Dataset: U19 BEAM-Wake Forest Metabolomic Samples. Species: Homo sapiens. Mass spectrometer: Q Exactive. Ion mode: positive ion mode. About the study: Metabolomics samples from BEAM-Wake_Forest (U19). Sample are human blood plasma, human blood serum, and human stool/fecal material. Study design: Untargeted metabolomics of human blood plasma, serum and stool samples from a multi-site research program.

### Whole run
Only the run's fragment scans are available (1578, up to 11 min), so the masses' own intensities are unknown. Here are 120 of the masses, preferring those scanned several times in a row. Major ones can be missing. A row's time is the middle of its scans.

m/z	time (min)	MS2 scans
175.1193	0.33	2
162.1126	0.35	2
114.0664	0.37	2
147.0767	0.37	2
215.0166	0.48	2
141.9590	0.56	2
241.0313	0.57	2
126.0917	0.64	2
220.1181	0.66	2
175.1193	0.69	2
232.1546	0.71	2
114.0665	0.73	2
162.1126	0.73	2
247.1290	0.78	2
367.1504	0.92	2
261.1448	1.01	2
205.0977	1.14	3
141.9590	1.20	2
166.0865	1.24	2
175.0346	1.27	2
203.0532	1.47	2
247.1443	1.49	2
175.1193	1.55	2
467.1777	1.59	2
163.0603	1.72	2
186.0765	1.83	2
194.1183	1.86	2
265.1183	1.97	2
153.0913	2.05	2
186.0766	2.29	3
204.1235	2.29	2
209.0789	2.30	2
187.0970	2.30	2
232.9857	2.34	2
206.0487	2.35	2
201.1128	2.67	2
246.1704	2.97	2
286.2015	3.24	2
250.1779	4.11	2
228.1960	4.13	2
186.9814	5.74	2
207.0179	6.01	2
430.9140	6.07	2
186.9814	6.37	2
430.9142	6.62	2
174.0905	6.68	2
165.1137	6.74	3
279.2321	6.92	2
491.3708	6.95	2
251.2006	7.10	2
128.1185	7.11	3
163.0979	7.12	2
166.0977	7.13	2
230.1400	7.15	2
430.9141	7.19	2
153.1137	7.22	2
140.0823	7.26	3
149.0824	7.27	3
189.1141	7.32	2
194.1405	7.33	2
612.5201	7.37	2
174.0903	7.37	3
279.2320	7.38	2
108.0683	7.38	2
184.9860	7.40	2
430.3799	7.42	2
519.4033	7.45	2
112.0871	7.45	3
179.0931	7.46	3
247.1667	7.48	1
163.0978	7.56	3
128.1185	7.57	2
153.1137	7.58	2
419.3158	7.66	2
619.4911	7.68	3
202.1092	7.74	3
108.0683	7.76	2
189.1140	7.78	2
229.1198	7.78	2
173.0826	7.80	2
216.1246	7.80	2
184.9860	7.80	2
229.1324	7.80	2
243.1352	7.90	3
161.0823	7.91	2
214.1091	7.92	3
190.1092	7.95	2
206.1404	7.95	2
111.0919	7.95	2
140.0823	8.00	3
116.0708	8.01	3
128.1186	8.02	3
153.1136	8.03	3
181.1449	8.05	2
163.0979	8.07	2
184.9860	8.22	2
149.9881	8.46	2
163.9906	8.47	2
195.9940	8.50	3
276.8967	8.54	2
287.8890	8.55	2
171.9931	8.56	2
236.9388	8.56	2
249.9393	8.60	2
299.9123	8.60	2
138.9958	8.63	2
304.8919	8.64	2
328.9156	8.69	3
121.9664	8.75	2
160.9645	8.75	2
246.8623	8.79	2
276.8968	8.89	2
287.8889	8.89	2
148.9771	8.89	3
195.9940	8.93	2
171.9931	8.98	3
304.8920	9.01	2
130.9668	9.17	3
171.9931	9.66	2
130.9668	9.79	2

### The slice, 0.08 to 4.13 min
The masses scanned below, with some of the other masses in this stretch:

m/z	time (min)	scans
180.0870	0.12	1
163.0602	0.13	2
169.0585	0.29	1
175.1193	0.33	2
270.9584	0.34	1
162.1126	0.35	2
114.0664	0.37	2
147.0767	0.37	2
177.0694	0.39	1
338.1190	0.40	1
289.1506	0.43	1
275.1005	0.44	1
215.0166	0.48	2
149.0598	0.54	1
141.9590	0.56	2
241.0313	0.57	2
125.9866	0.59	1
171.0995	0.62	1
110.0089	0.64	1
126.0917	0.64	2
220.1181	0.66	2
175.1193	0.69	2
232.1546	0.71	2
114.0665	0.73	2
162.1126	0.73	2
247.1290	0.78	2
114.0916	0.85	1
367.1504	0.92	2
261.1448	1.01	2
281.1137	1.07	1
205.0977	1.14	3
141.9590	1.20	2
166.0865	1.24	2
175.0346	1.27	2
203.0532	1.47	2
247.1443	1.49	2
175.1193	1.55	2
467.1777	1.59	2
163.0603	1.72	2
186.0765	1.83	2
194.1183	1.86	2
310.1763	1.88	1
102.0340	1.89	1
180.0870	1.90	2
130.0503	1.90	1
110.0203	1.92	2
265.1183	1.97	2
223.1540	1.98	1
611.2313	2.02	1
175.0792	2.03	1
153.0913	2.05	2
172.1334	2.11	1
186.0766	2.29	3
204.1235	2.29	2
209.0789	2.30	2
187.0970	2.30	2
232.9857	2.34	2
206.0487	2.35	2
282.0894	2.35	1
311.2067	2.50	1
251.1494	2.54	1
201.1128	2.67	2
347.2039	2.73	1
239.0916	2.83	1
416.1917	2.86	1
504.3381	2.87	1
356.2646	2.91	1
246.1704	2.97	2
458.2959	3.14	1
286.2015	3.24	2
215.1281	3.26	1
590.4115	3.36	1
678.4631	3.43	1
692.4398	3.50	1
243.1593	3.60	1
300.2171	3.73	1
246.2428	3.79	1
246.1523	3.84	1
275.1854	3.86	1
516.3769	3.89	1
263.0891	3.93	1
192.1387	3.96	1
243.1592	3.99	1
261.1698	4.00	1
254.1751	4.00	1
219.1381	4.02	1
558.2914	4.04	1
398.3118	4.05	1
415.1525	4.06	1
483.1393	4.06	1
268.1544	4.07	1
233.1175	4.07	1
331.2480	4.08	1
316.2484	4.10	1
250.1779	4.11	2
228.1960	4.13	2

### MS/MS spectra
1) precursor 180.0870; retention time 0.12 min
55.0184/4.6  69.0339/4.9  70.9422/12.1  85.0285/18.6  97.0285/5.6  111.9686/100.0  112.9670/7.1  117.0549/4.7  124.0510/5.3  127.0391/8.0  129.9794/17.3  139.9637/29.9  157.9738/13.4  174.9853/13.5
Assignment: Ion formula probably C6H14NO5+. Some main peaks are unassigned, so the spectrum may be mixed.

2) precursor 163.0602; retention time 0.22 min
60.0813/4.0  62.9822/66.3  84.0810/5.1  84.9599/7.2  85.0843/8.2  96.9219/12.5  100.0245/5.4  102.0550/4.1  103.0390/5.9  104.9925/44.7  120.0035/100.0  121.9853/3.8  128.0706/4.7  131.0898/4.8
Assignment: Ion formula probably C6H11O5+. Some main peaks are unassigned, so the spectrum may be mixed.

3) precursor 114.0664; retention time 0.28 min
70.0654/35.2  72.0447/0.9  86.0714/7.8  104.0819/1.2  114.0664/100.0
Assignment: The ion is C4H8N3O+.

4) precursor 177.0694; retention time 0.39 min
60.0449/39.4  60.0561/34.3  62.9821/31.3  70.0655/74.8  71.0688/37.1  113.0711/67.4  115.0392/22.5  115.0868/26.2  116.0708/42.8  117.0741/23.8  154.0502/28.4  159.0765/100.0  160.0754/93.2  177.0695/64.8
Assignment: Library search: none. No formula scored well. Low-mass fragments fit 116.0708 C5H10NO2+, 115.0868 C5H11N2O+, 113.0711 C5H9N2O+, 70.0655 C4H8N+, 60.0449 C2H6NO+.

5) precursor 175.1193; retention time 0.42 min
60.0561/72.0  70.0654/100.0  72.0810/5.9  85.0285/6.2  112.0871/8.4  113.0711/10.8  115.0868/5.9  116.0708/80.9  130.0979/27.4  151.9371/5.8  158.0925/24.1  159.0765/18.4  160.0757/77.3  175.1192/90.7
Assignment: [M+H]+ of C6H14N4O2, probably Arginine, NC(N)=NCCCC(N)C(=O)O.
Ranked candidates for C6H14N4O2 [M+H]+: Arginine, NC(N)=NCCCC(N)C(=O)O 0.79; not listed 0.21

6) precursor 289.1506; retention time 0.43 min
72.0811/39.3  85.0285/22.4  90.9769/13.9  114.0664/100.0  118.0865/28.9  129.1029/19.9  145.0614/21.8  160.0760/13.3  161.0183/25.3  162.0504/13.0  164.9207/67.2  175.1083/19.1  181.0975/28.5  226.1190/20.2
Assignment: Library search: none. No formula scored well. Low-mass fragments fit 145.0614 C5H9N2O3+, 118.0865 C5H12NO2+, 114.0664 C4H8N3O+, 85.0285 C4H5O2+, 72.0811 C4H10N+.

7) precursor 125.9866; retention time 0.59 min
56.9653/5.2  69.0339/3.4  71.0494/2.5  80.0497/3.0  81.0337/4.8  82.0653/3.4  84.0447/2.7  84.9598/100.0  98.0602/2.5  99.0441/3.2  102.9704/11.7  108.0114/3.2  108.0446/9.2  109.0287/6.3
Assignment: Likely calcium adduct ion: CaC3H4NO2+.

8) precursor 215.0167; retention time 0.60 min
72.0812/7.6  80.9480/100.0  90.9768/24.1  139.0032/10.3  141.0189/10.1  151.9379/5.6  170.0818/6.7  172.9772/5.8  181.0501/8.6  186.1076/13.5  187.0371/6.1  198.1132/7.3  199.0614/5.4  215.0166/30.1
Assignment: Reads as inorganic or metal-containing ion. This scan alone may not settle the call.

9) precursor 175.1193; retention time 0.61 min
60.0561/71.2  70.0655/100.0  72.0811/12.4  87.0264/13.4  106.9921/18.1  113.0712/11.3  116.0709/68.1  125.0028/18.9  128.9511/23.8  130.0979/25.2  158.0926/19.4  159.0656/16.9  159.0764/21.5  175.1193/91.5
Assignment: [M+H]+ of C6H14N4O2, probably Arginine, NC(N)=NCCCC(N)C(=O)O.
Ranked candidates for C6H14N4O2 [M+H]+: Arginine, NC(N)=NCCCC(N)C(=O)O 0.88; not listed 0.12

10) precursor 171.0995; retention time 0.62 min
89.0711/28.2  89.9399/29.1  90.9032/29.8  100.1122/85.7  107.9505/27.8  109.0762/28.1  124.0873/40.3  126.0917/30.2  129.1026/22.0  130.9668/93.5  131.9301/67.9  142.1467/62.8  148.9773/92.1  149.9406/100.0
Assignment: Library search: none. No formula scored well. Low-mass fragments fit 129.1026 C6H13N2O+, 126.0917 C7H12NO+, 124.0873 C6H10N3+, 109.0762 C6H9N2+.

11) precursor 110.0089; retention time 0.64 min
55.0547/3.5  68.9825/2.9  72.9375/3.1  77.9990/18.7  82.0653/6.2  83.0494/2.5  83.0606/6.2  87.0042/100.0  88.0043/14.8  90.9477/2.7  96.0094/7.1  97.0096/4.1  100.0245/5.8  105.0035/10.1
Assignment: Likely magnesium adduct ion: MgC3H4NO2+.

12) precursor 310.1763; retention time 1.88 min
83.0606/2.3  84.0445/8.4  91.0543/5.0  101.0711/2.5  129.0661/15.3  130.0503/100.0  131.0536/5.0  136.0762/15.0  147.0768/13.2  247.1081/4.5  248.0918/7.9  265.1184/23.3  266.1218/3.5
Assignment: Ion formula probably C15H24N3O4+.

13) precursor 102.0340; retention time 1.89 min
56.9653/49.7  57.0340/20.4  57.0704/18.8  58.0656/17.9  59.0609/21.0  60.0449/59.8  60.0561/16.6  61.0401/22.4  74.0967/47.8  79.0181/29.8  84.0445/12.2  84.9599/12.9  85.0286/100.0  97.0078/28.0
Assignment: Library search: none. No formula scored well.

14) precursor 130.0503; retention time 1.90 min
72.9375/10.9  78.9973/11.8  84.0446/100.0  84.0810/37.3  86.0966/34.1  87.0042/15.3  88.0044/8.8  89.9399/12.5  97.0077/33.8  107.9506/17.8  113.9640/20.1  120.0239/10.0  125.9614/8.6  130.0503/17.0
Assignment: The ion is C5H8NO3+. May be an in-source fragment. Some main peaks are unassigned, so the spectrum may be mixed.

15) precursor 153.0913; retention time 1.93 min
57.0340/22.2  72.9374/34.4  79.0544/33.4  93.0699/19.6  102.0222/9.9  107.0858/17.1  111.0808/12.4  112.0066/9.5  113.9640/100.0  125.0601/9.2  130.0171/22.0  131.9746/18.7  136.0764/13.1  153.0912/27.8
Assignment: C9H13O2+; most likely C9H12O2 as [M+H]+. No structure assigned. Some main peaks are unassigned, so the spectrum may be mixed.

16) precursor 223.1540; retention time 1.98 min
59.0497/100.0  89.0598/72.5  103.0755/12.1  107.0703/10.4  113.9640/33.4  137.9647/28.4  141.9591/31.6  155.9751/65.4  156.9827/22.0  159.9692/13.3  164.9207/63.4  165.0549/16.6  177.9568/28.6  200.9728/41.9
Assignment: C10H23O5+; most likely C10H22O5 as [M+H]+. No structure assigned. Some main peaks are unassigned, so the spectrum may be mixed.

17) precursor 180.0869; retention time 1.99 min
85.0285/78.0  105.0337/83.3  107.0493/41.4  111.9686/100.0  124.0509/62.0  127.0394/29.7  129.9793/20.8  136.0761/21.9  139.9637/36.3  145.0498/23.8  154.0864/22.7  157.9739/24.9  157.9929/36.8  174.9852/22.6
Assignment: The ion is C6H14NO5+. This scan alone may not settle the call. Some main peaks are unassigned, so the spectrum may be mixed.

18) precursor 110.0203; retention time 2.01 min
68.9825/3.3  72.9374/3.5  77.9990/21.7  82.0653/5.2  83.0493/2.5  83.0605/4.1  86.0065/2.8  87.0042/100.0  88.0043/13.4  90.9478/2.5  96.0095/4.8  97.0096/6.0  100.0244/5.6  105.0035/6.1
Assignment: Reads as inorganic or metal-containing ion.

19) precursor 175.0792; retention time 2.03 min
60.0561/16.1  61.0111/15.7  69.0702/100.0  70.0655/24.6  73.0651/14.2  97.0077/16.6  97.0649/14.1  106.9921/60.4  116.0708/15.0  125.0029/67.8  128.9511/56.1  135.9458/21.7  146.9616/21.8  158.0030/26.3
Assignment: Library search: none. No formula scored well. Low-mass fragments fit 97.0649 C6H9O+, 73.0651 C4H9O+, 69.0702 C5H9+.

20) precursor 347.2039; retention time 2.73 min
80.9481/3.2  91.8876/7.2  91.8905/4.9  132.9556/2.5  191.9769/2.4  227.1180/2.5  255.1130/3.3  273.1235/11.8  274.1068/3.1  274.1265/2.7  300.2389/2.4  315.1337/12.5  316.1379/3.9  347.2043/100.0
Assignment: The ion is C15H32NaO7+. This ion alone may not settle the call.

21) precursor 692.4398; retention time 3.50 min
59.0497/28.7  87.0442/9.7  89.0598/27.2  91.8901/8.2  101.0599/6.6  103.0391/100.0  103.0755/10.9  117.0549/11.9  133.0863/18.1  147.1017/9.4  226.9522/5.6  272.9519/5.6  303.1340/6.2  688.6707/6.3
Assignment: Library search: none. No formula scored well. Low-mass fragments fit 133.0863 C6H13O3+, 117.0549 C5H9O3+, 103.0391 C4H7O3+, 89.0598 C4H9O2+, 59.0497 C3H7O+.

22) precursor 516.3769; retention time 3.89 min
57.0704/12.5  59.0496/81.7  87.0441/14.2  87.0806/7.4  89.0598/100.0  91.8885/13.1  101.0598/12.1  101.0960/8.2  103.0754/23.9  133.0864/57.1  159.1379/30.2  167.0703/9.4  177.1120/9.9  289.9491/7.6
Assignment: C24H54NO10+; most likely C24H50O10 as [M+NH4]+. No structure assigned.

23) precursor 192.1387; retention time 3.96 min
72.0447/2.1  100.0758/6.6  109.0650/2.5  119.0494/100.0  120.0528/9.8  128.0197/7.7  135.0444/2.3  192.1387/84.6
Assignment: The ion is C12H18NO+.

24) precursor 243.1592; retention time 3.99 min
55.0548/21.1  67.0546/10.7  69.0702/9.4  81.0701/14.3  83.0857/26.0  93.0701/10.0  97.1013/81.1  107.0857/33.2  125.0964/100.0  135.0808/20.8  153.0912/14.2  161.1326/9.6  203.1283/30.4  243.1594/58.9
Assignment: The ion is C13H23O4+.

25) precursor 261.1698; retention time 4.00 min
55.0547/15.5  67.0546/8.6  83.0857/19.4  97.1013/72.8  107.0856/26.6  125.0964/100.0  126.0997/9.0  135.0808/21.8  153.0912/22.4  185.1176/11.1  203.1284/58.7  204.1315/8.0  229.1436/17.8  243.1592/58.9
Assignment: C13H25O5+; most likely C13H24O5 as [M+H]+. No structure assigned.
Ranked candidates for C13H24O5 [M+H]+: 9-O-(3-hydroxypropyl) 1-O-methyl nonanedioate, COC(=O)CCCCCCCC(=O)OCCCO (in silico) 0.15; 9-(4-hydroxybutoxy)-9-oxononanoic acid, O=C(O)CCCCCCCC(=O)OCCCCO 0.04; not listed 0.81

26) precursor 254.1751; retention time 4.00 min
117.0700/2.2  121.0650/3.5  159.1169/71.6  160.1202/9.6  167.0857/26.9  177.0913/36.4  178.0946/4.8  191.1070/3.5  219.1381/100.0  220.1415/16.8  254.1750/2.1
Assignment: C14H24NO3+; most likely C14H20O3 as [M+NH4]+. No structure assigned. Likely class: Prenol lipids.

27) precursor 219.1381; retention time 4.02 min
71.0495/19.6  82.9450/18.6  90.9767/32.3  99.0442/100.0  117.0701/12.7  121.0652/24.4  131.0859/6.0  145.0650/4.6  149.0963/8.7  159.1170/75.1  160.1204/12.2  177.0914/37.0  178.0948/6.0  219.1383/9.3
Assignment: Elutes with scan 26, and together they fit one molecule, C14H20O3, as [M+NH4]+ there and [M+H-H2O]+ here. That would make the ion C14H19O2+.
Ranked candidates for C14H18O2 [M+H]+: 1-(4-propan-2-ylphenyl)pentane-1,4-dione, CC(=O)CCC(=O)c1ccc(C(C)C)cc1 0.18; not listed 0.82

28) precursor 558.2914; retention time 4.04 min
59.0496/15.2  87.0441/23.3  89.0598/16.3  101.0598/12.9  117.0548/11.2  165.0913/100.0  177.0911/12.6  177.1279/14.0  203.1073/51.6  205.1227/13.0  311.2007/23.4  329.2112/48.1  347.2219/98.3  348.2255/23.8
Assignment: C27H44NO11+; most likely C27H40O11 as [M+NH4]+. No structure assigned.

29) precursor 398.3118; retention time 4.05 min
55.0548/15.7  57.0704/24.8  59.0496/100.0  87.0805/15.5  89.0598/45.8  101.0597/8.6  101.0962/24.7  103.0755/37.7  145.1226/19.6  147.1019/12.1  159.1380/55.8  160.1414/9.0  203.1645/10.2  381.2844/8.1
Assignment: C19H44NO7+; most likely C19H40O7 as [M+NH4]+. No structure assigned. Likely class: Organooxygen compounds.
Ranked candidates for C19H40O7 [M+NH4]+: CCCCOCCOCCOCCOCCOCCOCCOCCC 0.11; not listed 0.89

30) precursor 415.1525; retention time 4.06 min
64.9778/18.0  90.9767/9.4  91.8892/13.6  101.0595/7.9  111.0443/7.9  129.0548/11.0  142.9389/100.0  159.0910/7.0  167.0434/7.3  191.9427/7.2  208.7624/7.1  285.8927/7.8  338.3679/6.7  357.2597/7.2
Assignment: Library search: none. No formula scored well. Low-mass fragments fit 129.0548 C6H9O3+, 111.0443 C6H7O2+, 101.0595 C5H9O2+.

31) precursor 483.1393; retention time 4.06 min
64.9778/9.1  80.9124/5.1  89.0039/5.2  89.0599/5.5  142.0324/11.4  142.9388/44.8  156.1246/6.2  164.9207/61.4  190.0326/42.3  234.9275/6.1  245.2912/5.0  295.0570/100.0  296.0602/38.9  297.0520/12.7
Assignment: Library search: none. No formula scored well. Low-mass fragments fit 156.1246 C6H14N5+, 89.0599 C4H9O2+.

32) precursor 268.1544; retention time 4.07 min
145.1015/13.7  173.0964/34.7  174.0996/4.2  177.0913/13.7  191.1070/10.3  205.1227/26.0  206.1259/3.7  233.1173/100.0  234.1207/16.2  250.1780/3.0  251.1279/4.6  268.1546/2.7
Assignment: The ion is C14H22NO4+.

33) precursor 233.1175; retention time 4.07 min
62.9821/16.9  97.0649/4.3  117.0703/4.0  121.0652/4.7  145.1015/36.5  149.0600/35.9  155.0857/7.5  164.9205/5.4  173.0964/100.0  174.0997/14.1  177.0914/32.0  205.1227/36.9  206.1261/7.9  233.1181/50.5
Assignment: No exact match. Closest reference: Ibuprofen carboxy acid, CC(Cc1ccc(C(C)C(=O)O)cc1)C(=O)O ([M+H-H2O]+ 219.1016), shifted by +14.0157 (+CH2). (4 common, 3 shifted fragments) That gives C14H17O3+. The link is tentative.

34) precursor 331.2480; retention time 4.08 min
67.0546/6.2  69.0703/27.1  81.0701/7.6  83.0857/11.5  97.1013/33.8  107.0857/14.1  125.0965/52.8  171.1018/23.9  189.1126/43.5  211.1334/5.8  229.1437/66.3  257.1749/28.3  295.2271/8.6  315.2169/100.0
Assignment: C18H35O5+; most likely C18H34O5 as [M+H]+. No structure assigned.

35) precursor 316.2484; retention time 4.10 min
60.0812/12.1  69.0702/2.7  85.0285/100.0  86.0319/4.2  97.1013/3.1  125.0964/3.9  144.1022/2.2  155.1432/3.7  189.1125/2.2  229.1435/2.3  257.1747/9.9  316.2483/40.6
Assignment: C17H33NO4, seen as [M+H]+: CAR 10:0.

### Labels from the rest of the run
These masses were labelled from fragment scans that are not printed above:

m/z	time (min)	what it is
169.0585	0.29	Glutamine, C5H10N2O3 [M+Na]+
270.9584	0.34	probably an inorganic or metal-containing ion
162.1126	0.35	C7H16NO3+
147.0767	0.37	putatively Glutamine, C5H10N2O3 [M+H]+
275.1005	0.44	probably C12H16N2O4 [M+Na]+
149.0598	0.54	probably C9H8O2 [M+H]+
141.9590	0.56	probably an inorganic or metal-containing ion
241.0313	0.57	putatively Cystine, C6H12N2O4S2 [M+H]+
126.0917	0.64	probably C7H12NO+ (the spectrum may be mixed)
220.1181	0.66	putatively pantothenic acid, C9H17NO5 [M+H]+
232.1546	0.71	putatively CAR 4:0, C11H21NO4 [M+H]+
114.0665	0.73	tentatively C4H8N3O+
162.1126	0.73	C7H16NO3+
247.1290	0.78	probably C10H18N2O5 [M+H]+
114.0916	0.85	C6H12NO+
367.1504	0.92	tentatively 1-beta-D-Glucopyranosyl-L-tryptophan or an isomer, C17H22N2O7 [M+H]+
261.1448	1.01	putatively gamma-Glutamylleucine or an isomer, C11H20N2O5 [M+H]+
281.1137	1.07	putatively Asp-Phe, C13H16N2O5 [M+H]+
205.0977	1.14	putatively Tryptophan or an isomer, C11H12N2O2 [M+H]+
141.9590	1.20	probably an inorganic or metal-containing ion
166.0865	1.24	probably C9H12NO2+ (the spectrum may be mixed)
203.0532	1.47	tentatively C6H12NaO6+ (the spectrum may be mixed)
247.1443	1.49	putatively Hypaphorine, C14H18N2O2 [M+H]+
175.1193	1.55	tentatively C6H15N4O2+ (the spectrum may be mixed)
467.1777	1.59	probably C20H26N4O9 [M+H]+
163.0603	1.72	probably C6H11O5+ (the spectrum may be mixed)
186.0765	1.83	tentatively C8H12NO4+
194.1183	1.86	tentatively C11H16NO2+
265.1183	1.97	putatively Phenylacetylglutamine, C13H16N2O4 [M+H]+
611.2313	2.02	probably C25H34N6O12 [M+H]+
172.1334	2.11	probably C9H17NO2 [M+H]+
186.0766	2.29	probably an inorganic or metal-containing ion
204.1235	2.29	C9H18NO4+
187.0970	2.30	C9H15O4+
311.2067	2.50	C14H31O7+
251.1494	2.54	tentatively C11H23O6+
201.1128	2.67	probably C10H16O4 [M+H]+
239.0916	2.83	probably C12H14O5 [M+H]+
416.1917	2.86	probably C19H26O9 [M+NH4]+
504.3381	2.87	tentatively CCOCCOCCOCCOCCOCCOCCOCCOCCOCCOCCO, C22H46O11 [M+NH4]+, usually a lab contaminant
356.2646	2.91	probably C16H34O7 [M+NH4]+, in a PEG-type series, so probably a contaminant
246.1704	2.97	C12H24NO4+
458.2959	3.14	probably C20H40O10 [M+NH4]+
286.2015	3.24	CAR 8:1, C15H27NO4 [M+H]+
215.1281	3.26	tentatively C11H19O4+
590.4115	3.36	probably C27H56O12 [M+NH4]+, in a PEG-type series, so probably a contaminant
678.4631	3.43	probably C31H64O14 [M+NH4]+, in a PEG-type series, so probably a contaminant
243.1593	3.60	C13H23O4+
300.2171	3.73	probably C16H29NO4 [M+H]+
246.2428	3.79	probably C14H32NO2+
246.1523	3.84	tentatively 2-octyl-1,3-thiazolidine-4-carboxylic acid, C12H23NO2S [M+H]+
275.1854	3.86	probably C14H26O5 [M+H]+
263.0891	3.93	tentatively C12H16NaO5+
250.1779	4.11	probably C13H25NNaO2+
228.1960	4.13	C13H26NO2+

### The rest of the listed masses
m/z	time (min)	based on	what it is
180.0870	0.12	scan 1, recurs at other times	tentatively C6H14NO5+ (the spectrum may be mixed) (perhaps background, or a peak's tail)
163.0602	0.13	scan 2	tentatively C6H11O5+ (the spectrum may be mixed)
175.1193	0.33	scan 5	likely Arginine, C6H14N4O2 [M+H]+
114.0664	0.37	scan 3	probably C4H8N3O+
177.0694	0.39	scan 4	no label
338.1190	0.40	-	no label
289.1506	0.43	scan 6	no label
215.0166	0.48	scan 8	probably an inorganic or metal-containing ion
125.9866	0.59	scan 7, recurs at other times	probably a calcium adduct ion (perhaps background, or a peak's tail)
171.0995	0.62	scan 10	no label
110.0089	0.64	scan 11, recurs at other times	probably a magnesium adduct ion (perhaps background, or a peak's tail)
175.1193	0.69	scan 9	likely Arginine, C6H14N4O2 [M+H]+
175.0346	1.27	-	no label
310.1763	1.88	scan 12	tentatively C15H24N3O4+
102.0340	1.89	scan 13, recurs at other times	no label (perhaps background, or a peak's tail)
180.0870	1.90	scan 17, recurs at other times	probably C6H14NO5+ (the spectrum may be mixed) (perhaps background, or a peak's tail)
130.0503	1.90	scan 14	probably C5H8NO3+ (the spectrum may be mixed)
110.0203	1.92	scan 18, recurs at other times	probably an inorganic or metal-containing ion (perhaps background, or a peak's tail)
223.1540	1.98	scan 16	probably C10H22O5 [M+H]+ (the spectrum may be mixed)
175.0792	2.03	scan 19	no label
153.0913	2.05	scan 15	probably C9H12O2 [M+H]+ (the spectrum may be mixed)
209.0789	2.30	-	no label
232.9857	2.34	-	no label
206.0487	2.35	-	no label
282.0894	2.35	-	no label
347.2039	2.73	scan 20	probably C15H32NaO7+
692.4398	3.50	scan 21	no label
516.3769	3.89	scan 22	probably C24H50O10 [M+NH4]+
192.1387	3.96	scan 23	C12H18NO+
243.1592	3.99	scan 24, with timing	probably [M+H-H2O]+ of the molecule that gives 261.1698 (C13H24O5)
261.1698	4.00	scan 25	probably C13H24O5 [M+H]+
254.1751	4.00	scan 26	probably C14H20O3 [M+NH4]+
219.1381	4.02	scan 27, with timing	probably [M+H-H2O]+ of the molecule that gives 254.1751 (C14H20O3)
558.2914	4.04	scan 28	probably C27H40O11 [M+NH4]+
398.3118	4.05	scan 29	probably C19H40O7 [M+NH4]+
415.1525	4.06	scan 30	no label
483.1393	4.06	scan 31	no label
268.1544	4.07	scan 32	C14H22NO4+
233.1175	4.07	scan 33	C14H17O3+
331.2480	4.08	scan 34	probably C18H34O5 [M+H]+
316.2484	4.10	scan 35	putatively CAR 10:0, C17H33NO4 [M+H]+

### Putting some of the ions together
- At 4.00 min, 2 masses probably come from one molecule, C13H24O5: 261.1698 [M+H]+ and 243.1592 [M+H-H2O]+.
- At 4.00 min, 2 masses probably come from one molecule, C14H20O3: 254.1751 [M+NH4]+ and 219.1381 [M+H-H2O]+.